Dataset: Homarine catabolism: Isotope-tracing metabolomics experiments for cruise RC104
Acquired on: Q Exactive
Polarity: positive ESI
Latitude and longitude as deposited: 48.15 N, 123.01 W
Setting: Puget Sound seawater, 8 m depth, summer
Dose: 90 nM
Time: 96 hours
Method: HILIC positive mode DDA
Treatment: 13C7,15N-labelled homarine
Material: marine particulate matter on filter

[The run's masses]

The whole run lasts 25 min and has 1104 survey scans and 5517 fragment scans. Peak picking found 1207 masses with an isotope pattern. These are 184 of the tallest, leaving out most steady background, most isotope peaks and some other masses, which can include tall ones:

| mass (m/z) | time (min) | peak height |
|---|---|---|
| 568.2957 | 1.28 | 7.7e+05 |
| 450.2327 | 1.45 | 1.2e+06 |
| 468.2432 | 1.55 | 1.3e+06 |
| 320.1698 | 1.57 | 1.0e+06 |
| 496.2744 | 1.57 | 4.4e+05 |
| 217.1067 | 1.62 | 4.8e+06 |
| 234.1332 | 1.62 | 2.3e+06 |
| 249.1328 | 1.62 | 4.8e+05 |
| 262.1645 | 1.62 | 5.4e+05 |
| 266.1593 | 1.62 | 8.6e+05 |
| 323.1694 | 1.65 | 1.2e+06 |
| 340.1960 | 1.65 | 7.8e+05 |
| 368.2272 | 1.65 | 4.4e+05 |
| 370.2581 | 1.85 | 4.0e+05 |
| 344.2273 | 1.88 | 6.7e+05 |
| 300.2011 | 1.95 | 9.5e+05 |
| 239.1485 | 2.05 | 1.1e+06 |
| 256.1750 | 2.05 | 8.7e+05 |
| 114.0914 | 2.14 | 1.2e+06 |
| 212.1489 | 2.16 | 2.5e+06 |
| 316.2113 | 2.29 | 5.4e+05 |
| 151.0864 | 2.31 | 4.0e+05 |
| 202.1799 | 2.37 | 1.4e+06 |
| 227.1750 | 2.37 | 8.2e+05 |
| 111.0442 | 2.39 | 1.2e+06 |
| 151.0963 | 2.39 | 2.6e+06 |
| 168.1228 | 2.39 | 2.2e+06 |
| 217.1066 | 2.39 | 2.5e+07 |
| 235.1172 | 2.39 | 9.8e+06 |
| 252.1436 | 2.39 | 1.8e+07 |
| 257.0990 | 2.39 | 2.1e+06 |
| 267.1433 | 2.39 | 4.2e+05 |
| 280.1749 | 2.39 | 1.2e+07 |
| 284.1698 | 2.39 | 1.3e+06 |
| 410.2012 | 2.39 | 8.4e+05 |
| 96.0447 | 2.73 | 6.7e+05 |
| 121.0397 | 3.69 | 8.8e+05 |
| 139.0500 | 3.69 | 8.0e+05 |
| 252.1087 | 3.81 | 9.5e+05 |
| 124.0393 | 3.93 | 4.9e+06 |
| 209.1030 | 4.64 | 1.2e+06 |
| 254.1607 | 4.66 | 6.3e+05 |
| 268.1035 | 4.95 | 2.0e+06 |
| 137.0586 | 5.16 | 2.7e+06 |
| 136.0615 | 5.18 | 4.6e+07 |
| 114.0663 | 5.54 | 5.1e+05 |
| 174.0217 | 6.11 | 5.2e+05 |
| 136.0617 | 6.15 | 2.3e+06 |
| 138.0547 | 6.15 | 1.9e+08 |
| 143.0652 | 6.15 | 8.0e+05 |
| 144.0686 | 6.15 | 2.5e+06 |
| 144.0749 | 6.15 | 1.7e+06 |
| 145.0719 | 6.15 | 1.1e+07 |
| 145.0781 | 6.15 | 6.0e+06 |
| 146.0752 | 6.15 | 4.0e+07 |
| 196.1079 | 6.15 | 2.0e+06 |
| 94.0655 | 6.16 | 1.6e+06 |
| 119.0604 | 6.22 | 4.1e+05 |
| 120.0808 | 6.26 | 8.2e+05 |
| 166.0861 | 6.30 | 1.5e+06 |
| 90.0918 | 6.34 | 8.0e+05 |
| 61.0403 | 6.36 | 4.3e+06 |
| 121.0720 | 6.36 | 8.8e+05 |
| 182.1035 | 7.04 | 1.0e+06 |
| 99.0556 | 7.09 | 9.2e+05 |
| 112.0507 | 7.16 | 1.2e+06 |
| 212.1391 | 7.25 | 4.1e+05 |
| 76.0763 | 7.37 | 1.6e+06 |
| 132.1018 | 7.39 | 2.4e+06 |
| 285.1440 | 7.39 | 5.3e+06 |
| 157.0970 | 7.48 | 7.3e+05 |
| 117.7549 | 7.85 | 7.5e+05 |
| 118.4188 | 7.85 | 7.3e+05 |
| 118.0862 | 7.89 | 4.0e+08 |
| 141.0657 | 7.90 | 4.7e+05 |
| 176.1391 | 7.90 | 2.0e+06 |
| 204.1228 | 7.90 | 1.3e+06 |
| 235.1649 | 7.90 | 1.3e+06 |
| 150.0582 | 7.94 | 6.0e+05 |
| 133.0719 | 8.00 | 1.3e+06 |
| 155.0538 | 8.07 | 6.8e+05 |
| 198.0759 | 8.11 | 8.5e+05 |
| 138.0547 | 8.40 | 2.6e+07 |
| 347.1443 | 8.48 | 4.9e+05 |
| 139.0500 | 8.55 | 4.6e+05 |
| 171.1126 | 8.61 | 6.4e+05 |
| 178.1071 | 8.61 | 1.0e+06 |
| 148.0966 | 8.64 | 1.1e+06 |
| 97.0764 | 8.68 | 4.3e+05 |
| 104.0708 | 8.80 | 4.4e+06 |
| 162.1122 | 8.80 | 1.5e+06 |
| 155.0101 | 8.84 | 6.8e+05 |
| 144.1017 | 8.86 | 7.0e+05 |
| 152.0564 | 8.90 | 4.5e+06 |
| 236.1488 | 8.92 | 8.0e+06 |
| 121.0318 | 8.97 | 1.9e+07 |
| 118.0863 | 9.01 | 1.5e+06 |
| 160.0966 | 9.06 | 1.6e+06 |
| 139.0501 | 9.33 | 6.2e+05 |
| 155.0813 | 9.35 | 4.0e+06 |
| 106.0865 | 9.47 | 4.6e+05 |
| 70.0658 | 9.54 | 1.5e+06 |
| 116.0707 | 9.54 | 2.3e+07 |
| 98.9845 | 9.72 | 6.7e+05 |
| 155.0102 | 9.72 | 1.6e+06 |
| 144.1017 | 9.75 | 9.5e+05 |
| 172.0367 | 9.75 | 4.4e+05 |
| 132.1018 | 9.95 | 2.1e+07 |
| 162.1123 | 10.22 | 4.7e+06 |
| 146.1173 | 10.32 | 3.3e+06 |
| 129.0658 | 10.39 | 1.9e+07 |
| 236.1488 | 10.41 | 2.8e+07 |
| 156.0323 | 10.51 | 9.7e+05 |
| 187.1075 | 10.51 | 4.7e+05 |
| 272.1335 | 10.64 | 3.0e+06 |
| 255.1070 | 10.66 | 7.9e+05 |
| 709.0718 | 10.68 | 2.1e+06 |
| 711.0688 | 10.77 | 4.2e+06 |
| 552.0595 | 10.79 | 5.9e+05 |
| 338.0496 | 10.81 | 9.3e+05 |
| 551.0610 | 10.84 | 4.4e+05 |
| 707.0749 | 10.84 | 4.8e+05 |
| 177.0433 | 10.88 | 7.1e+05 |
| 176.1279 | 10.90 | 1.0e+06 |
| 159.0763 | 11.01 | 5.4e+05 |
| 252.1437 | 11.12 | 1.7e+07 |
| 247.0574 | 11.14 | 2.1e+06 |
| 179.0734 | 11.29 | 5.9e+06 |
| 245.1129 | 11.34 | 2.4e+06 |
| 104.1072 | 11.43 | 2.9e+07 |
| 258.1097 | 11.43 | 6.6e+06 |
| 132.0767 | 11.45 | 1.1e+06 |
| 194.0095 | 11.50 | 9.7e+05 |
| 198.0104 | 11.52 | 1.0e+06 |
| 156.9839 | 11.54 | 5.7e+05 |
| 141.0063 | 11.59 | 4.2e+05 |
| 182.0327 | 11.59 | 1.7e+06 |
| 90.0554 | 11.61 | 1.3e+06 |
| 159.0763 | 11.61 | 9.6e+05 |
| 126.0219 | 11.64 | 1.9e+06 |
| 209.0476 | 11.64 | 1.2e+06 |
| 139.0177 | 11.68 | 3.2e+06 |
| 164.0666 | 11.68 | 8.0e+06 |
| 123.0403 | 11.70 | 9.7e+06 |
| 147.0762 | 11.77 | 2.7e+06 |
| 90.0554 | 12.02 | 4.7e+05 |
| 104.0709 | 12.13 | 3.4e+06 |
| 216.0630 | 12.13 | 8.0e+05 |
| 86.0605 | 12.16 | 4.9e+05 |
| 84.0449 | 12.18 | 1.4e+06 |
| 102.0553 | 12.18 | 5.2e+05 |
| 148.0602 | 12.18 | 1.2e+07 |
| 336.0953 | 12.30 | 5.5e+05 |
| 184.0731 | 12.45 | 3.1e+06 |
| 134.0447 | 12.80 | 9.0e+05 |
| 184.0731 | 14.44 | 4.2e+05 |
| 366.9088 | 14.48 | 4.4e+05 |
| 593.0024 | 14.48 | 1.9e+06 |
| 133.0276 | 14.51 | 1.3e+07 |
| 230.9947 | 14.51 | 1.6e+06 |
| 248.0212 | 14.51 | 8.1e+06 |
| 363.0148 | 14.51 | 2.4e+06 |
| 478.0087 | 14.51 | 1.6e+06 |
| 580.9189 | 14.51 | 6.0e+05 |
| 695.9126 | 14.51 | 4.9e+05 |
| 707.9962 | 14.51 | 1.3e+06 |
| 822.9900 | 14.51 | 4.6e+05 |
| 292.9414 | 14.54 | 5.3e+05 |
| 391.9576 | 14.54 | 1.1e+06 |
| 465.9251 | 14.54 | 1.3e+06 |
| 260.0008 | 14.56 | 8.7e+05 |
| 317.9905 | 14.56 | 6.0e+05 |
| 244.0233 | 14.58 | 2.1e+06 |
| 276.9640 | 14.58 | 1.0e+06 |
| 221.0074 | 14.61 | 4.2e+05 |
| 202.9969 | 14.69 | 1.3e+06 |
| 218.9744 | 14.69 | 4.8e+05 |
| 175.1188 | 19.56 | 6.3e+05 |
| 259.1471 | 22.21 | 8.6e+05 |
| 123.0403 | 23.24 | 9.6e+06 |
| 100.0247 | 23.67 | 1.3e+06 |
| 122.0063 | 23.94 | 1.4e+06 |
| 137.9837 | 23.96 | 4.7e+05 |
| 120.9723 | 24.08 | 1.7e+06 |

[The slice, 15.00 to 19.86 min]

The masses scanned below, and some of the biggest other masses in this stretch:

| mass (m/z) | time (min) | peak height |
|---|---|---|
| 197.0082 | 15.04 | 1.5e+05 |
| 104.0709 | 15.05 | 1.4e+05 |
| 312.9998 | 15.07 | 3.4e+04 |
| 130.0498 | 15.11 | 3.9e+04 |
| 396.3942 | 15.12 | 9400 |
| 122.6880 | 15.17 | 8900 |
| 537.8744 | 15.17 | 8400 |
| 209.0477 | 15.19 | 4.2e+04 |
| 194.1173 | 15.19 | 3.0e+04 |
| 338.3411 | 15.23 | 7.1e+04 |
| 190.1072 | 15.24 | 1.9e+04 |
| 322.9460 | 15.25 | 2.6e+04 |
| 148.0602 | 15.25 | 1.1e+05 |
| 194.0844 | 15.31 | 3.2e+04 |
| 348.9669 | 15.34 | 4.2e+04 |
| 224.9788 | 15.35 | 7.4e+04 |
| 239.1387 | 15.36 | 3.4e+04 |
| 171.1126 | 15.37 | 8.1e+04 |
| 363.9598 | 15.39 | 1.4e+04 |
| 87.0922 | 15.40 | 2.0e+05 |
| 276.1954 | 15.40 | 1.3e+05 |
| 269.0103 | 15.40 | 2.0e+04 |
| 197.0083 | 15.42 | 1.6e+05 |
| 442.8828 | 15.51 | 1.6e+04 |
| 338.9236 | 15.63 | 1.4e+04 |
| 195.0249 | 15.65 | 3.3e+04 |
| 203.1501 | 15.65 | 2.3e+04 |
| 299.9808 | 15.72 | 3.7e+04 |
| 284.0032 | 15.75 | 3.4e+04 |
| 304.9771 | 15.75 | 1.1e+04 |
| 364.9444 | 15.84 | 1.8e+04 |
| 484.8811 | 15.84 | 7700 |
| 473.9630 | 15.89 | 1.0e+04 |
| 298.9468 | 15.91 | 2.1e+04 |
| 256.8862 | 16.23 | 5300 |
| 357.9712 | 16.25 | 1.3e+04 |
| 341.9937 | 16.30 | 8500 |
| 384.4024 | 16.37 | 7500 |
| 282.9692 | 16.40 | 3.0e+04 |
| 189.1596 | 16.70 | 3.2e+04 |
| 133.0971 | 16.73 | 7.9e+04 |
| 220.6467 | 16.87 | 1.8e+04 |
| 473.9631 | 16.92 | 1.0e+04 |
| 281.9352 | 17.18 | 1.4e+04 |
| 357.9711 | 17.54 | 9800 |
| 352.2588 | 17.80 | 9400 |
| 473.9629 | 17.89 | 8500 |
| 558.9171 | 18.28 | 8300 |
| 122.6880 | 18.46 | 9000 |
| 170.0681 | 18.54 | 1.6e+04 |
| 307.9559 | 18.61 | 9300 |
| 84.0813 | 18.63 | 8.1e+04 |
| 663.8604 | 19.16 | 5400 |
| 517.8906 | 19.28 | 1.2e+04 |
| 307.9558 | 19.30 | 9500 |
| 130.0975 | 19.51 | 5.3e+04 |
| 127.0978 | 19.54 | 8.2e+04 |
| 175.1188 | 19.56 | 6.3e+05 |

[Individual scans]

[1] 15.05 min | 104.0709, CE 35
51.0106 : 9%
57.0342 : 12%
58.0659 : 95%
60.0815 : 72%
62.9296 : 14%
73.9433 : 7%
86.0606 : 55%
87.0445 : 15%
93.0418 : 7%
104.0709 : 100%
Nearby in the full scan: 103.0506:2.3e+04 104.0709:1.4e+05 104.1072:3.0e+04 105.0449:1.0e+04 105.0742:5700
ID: C4H10NO2+; most likely C4H9NO2 as [M+H]+. No structure assigned. Estimated probability 0.86.
Fragment ions:
  57.0342 C3H5O+ loss of CH5NO
  58.0659 C3H8N+ loss of CH2O2
  60.0815 C3H10N+ loss of CO2
  86.0606 C4H8NO+ loss of H2O
  87.0445 C4H7O2+ loss of NH3
  104.0709 precursor

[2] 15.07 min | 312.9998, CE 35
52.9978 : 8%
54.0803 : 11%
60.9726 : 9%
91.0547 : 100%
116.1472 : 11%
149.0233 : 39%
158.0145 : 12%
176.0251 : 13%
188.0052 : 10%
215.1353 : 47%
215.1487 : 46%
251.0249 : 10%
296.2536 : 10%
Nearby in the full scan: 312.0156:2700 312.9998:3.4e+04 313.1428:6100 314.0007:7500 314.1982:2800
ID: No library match. No formula scored well. Fragments with one fitting formula: 149.0233 C8H5O3+, 91.0547 C7H7+.

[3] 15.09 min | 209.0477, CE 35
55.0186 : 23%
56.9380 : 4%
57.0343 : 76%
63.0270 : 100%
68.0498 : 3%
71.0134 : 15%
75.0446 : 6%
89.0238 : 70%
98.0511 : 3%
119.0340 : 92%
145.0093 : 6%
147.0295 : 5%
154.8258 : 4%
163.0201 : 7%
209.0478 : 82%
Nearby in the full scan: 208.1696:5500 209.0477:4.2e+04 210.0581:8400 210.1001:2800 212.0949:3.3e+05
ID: Tentative composition C7H13O5S+. Estimated probability 0.85.
Fragment ions:
  55.0186 C3H3O+ loss of C4H10O4S
  57.0343 C3H5O+ loss of C4H8O4S
  63.0270 C2H7S+ loss of C5H6O5
  71.0134 C3H3O2+ loss of C4H10O3S
  75.0446 C3H7O2+ loss of C4H6O3S
  89.0238 C3H5O3+ loss of C4H8O2S
  119.0340 C4H7O4+ loss of C3H6OS
  147.0295 C5H7O5+ loss of C2H6S
  209.0478 precursor
Chance of each structure for C7H13O5S [M]+:
  C[S+](C)CC(C(=O)O)C(O)C(=O)O (in silico), p=9%
  C[S+](C)CC(O)C(O)C(=O)C(=O)O (in silico), p=7%
  not listed, p=84%

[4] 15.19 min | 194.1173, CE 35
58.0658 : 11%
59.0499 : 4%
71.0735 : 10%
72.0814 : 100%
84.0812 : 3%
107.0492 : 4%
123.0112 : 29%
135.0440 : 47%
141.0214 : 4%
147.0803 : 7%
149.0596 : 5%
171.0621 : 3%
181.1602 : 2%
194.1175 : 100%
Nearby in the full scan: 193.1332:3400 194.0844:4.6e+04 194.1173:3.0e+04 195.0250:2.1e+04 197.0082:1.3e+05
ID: The ion is C11H16NO2+. Estimated probability 1.00.
Fragment ions:
  58.0658 C3H8N+ loss of C8H8O2
  59.0499 C3H7O+ loss of C8H9NO
  72.0814 C4H10N+ loss of C7H6O2
  135.0440 C8H7O2+ loss of C3H9N
  147.0803 C10H11O+ loss of CH5NO
  149.0596 C9H9O2+ loss of C2H7N
  194.1175 precursor

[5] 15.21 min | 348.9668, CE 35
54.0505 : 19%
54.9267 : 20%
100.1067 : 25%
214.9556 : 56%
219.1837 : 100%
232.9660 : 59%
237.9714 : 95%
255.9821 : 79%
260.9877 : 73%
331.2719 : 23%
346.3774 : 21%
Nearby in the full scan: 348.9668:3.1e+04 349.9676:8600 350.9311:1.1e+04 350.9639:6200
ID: Reads as inorganic or metal-containing ion. Estimated probability 0.80.

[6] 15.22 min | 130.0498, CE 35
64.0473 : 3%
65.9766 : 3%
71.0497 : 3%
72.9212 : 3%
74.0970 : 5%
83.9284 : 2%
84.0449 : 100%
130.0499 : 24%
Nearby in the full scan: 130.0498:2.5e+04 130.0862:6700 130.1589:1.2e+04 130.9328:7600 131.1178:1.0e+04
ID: The ion is C5H8NO3+. Estimated probability 1.00.
Fragment ions:
  84.0449 C4H6NO+ loss of CH2O2
  130.0499 precursor

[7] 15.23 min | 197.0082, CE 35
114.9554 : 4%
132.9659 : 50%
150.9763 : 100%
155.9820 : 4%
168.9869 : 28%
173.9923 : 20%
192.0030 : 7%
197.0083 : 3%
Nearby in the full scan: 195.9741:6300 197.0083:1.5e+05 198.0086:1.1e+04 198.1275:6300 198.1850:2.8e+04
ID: Reads as inorganic or metal-containing ion. Estimated probability 0.80.

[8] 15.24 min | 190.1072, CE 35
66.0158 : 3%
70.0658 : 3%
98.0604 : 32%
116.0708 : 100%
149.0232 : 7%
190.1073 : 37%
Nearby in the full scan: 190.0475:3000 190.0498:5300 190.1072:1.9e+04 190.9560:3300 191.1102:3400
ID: The ion is C8H16NO4+. Estimated probability 1.00. Class: Carboxylic acids and derivatives.
Fragment ions:
  98.0604 C5H8NO+ loss of C3H8O3
  116.0708 C5H10NO2+ loss of C3H6O2
  190.1073 precursor

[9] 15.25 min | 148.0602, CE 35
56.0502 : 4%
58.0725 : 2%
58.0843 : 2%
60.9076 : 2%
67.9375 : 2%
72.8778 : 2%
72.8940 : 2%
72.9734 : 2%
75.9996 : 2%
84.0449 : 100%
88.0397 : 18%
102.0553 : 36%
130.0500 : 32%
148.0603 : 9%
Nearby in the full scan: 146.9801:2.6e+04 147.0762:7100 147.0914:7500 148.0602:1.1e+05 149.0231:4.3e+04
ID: C5H9NO4, seen as [M+H]+; assigned to glutamic acid, NC(CCC(=O)O)C(=O)O. Estimated probability 0.92. Class: Carboxylic acids and derivatives.
Fragment ions:
  84.0449 C4H6NO+ loss of CH2O2 + H2O
  88.0397 C3H6NO2+ loss of C2H4O2
  102.0553 C4H8NO2+ loss of CH2O2
  130.0500 C5H8NO3+ loss of H2O
  148.0603 precursor
Chance of each structure for C5H9NO4 [M+H]+:
  glutamic acid, NC(CCC(=O)O)C(=O)O, p=92%
  not listed, p=8%

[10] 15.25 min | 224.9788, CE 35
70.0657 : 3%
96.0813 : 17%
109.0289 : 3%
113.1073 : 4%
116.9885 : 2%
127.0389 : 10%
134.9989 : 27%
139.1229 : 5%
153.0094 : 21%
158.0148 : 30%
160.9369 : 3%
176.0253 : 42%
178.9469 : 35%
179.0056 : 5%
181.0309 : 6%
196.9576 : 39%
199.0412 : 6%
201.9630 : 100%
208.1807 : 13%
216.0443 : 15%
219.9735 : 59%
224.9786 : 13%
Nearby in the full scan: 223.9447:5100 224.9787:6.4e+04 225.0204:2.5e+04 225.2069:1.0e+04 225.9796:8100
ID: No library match. No formula scored well.

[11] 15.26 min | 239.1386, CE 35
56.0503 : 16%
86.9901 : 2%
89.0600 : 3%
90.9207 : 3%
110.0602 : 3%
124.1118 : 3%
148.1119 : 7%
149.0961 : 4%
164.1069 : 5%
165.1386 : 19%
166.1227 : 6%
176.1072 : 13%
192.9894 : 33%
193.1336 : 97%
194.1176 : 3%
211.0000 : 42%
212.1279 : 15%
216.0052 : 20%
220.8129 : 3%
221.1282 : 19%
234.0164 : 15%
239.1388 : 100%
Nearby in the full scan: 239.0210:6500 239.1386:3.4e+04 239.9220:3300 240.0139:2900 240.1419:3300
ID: Tentative composition C12H19N2O3+. Estimated probability 0.71.
Fragment ions:
  56.0503 C3H6N+ loss of C9H13NO3
  148.1119 C10H14N+ loss of C2H5NO3
  149.0961 C10H13O+ loss of C2H6N2O2
  164.1069 C10H14NO+ loss of C2H5NO2
  165.1386 C10H17N2+ loss of C2H2O3
  166.1227 C10H16NO+ loss of C2H3NO2
  176.1072 C11H14NO+ loss of CH5NO2
  193.1336 C11H17N2O+ loss of CH2O2
  212.1279 C11H18NO3+ loss of HCN
  221.1282 C12H17N2O2+ loss of H2O
  239.1388 precursor

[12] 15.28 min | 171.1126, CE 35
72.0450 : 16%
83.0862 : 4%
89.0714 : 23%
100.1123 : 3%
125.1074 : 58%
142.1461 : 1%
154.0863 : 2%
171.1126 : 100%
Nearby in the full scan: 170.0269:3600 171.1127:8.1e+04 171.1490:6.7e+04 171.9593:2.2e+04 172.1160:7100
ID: C8H15N2O2+; most likely C8H14N2O2 as [M+H]+. No structure assigned. Estimated probability 0.84. Class: Carboxylic acids and derivatives.
Fragment ions:
  72.0450 C3H6NO+ loss of C5H9NO
  83.0862 C6H11+ loss of C2H4N2O2
  89.0714 C3H9N2O+ loss of C5H6O
  100.1123 C6H14N+ loss of C2HNO2
  125.1074 C7H13N2+ loss of CH2O2
  171.1126 precursor

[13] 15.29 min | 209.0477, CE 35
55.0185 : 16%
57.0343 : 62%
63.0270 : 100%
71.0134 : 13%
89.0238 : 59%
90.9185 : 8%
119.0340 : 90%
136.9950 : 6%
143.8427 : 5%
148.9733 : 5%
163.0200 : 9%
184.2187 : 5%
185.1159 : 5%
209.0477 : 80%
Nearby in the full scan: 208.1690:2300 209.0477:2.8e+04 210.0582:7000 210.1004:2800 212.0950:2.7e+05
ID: Tentative composition C7H13O5S+. Estimated probability 0.85.
Fragment ions:
  55.0185 C3H3O+ loss of C4H10O4S
  57.0343 C3H5O+ loss of C4H8O4S
  63.0270 C2H7S+ loss of C5H6O5
  71.0134 C3H3O2+ loss of C4H10O3S
  89.0238 C3H5O3+ loss of C4H8O2S
  119.0340 C4H7O4+ loss of C3H6OS
  209.0477 precursor
Chance of each structure for C7H13O5S [M]+:
  C[S+](C)CC(C(=O)O)C(O)C(=O)O (in silico), p=9%
  C[S+](C)CC(O)C(O)C(=O)C(=O)O (in silico), p=7%
  not listed, p=84%

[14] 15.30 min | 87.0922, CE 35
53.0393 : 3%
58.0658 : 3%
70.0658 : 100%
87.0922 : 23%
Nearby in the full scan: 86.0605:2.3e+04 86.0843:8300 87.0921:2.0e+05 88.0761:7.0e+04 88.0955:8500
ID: C4H11N2+; most likely C4H10N2 as [M+H]+. No structure assigned. Estimated probability 0.85.
Fragment ions:
  70.0658 C4H8N+ loss of NH3
  87.0922 precursor
Chance of each structure for C4H10N2 [M+H]+:
  2-methylprop-1-ene-1,1-diamine, CC(C)=C(N)N, p=11%
  1-imino-2-methylpropan-2-amine, CC(C)(N)C=N, p=4%
  but-3-ene-1,1-diamine, C=CCC(N)N, p=4%
  2-(methylideneamino)propan-2-amine, C=NC(C)(C)N, p=4%
  pyrrolidin-3-amine, NC1CCNC1, p=3%
  not listed, p=74%

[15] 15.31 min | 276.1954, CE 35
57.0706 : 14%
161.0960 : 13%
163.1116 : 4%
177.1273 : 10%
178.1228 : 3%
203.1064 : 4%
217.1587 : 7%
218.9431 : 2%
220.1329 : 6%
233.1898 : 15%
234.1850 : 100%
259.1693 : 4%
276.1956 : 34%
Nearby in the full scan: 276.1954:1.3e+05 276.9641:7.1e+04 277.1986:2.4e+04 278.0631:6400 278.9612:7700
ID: The ion is C17H26NO2+. Estimated probability 0.93.
Fragment ions:
  57.0706 C4H9+
  161.0960 C11H13O+ loss of C6H13NO
  177.1273 C12H17O+ loss of C5H9NO
  217.1587 C15H21O+ loss of C2H5NO
  220.1329 C13H18NO2+ loss of C4H8
  233.1898 C16H25O+ loss of HNCO
  234.1850 C15H24NO+ loss of C2H2O
  276.1956 precursor
Chance of each structure for C17H25NO2 [M+H]+:
  CC(C)(C)c1cc(C2CC(=O)N2)cc(C(C)(C)C)c1O (in silico), p=10%
  3-(3,5-ditert-butyl-2-hydroxyphenyl)prop-2-enamide, CC(C)(C)c1cc(C=CC(N)=O)c(O)c(C(C)(C)C)c1, p=3%
  not listed, p=87%

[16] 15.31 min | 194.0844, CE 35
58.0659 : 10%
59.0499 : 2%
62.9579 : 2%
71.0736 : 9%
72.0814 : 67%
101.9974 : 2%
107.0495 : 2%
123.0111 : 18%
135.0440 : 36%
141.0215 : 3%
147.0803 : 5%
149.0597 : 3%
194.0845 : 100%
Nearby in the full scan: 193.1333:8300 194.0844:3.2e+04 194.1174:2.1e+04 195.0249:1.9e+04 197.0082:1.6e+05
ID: Tentative composition C7H16NO3S+. Estimated probability 0.77.
Fragment ions:
  58.0659 C3H8N+ loss of C4H8O3S
  72.0814 C4H10N+ loss of C3H6O3S
  123.0111 C3H7O3S+ loss of C4H9N
  194.0845 precursor

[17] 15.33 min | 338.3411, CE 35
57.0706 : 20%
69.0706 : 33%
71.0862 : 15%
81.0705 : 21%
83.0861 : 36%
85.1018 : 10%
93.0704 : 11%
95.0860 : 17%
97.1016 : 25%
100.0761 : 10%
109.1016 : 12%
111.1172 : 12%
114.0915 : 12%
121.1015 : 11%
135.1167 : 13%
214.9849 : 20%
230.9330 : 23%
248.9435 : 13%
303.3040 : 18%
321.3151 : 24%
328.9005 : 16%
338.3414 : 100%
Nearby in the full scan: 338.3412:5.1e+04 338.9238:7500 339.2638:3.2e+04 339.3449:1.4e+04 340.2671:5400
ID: C22H44NO+; most likely C22H43NO as [M+H]+. No structure assigned. Estimated probability 0.92. Class: Fatty Acyls.
Fragment ions:
  57.0706 C4H9+
  69.0706 C5H9+
  71.0862 C5H11+
  81.0705 C6H9+
  83.0861 C6H11+
  85.1018 C6H13+
  93.0704 C7H9+
  95.0860 C7H11+
  97.1016 C7H13+
  100.0761 C5H10NO+
  109.1016 C8H13+
  111.1172 C8H15+
  114.0915 C6H12NO+
  121.1015 C9H13+
  135.1167 C10H15+
  321.3151 C22H41O+ loss of NH3
  338.3414 precursor

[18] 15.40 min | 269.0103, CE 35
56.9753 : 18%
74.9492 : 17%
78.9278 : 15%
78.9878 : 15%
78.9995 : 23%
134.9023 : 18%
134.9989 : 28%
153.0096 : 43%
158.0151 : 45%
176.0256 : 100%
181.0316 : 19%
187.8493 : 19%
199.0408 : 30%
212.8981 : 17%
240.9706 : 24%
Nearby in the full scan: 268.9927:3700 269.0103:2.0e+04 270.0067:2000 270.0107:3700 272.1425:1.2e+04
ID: Reads as metal adduct ion. Estimated probability 0.51.

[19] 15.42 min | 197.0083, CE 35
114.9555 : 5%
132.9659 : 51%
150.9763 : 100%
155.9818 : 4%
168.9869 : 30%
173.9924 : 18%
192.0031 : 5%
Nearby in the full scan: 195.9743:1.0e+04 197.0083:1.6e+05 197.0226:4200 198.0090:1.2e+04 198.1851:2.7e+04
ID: Reads as inorganic or metal-containing ion. Estimated probability 0.80.

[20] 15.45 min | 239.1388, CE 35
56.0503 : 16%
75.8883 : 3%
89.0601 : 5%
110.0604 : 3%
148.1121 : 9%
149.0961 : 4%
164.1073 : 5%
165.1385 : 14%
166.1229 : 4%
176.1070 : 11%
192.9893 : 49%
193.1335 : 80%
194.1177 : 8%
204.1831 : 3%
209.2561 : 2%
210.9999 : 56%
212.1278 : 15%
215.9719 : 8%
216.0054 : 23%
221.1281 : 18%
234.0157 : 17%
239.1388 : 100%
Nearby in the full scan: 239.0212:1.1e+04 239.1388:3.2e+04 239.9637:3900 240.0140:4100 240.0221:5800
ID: Tentative composition C12H19N2O3+. Estimated probability 0.71.
Fragment ions:
  56.0503 C3H6N+ loss of C9H13NO3
  148.1121 C10H14N+ loss of C2H5NO3
  149.0961 C10H13O+ loss of C2H6N2O2
  164.1073 C10H14NO+ loss of C2H5NO2
  165.1385 C10H17N2+ loss of C2H2O3
  166.1229 C10H16NO+ loss of C2H3NO2
  176.1070 C11H14NO+ loss of CH5NO2
  193.1335 C11H17N2O+ loss of CH2O2
  194.1177 C11H16NO2+ loss of CH3NO
  212.1278 C11H18NO3+ loss of HCN
  221.1281 C12H17N2O2+ loss of H2O
  239.1388 precursor

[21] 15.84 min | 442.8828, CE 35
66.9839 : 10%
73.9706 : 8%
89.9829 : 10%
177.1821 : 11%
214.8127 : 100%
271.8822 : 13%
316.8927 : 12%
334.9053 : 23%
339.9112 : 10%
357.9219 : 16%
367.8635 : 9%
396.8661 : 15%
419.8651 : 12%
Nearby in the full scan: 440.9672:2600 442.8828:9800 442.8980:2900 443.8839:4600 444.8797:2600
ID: Reads as inorganic or metal-containing ion. Estimated probability 0.65.

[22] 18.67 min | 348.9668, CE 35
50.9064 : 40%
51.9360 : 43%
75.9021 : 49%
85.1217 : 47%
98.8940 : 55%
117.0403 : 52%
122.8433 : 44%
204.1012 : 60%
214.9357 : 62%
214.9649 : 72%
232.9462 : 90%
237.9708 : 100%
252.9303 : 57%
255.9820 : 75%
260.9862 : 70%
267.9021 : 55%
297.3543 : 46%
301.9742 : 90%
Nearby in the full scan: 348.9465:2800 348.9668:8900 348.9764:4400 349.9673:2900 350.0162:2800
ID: Reads as inorganic or metal-containing ion. Estimated probability 0.65.

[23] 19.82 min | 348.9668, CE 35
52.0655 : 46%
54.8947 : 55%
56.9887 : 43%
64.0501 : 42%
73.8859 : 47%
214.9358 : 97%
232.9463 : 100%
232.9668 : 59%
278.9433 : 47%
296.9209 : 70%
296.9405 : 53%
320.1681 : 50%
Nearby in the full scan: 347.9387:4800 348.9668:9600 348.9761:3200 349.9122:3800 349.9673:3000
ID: Reads as inorganic or metal-containing ion. Estimated probability 0.65.

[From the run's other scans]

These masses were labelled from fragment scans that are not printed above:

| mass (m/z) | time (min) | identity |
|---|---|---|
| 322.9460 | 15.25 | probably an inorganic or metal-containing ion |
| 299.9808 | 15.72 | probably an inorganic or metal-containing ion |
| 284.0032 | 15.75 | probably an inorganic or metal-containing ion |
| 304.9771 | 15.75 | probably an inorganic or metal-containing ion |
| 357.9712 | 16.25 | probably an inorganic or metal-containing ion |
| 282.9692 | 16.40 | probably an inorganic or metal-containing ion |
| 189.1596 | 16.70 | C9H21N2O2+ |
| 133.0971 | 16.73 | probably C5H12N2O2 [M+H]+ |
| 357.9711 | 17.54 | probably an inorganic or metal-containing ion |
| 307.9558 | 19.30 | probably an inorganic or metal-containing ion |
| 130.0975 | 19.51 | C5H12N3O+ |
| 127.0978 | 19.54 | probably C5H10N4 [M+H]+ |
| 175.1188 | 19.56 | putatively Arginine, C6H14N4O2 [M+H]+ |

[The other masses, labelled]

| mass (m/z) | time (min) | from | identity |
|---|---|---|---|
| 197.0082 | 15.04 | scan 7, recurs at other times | probably an inorganic or metal-containing ion (perhaps background, or a peak's tail) |
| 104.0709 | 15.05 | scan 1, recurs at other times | probably C4H9NO2 [M+H]+ (perhaps background, or a peak's tail) |
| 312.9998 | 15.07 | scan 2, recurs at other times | unassigned (perhaps background, or a peak's tail) |
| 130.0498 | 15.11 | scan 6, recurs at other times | C5H8NO3+ (perhaps background, or a peak's tail) |
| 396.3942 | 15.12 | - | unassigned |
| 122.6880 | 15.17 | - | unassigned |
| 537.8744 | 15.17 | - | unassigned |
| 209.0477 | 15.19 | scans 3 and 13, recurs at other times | tentatively C7H13O5S+ (perhaps background, or a peak's tail) |
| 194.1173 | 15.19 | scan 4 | C11H16NO2+ |
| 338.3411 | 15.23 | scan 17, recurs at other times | probably C22H43NO [M+H]+ (perhaps background, or a peak's tail) |
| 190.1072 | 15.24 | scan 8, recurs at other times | C8H16NO4+ (perhaps background, or a peak's tail) |
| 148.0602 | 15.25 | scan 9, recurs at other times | glutamic acid, C5H9NO4 [M+H]+ (perhaps background, or a peak's tail) |
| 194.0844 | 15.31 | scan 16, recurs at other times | tentatively C7H16NO3S+ (perhaps background, or a peak's tail) |
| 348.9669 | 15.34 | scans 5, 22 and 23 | probably an inorganic or metal-containing ion |
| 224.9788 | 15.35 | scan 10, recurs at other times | unassigned (perhaps background, or a peak's tail) |
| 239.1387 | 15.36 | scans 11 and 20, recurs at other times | tentatively C12H19N2O3+ (perhaps background, or a peak's tail) |
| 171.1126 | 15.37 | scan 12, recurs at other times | probably C8H14N2O2 [M+H]+ (perhaps background, or a peak's tail) |
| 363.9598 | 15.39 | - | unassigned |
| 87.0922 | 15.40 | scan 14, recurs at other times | probably C4H10N2 [M+H]+ (perhaps background, or a peak's tail) |
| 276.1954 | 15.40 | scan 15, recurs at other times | C17H26NO2+ (perhaps background, or a peak's tail) |
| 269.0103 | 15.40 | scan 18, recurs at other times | probably a metal adduct ion (perhaps background, or a peak's tail) |
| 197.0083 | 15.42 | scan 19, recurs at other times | probably an inorganic or metal-containing ion (perhaps background, or a peak's tail) |
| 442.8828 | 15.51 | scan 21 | probably an inorganic or metal-containing ion |
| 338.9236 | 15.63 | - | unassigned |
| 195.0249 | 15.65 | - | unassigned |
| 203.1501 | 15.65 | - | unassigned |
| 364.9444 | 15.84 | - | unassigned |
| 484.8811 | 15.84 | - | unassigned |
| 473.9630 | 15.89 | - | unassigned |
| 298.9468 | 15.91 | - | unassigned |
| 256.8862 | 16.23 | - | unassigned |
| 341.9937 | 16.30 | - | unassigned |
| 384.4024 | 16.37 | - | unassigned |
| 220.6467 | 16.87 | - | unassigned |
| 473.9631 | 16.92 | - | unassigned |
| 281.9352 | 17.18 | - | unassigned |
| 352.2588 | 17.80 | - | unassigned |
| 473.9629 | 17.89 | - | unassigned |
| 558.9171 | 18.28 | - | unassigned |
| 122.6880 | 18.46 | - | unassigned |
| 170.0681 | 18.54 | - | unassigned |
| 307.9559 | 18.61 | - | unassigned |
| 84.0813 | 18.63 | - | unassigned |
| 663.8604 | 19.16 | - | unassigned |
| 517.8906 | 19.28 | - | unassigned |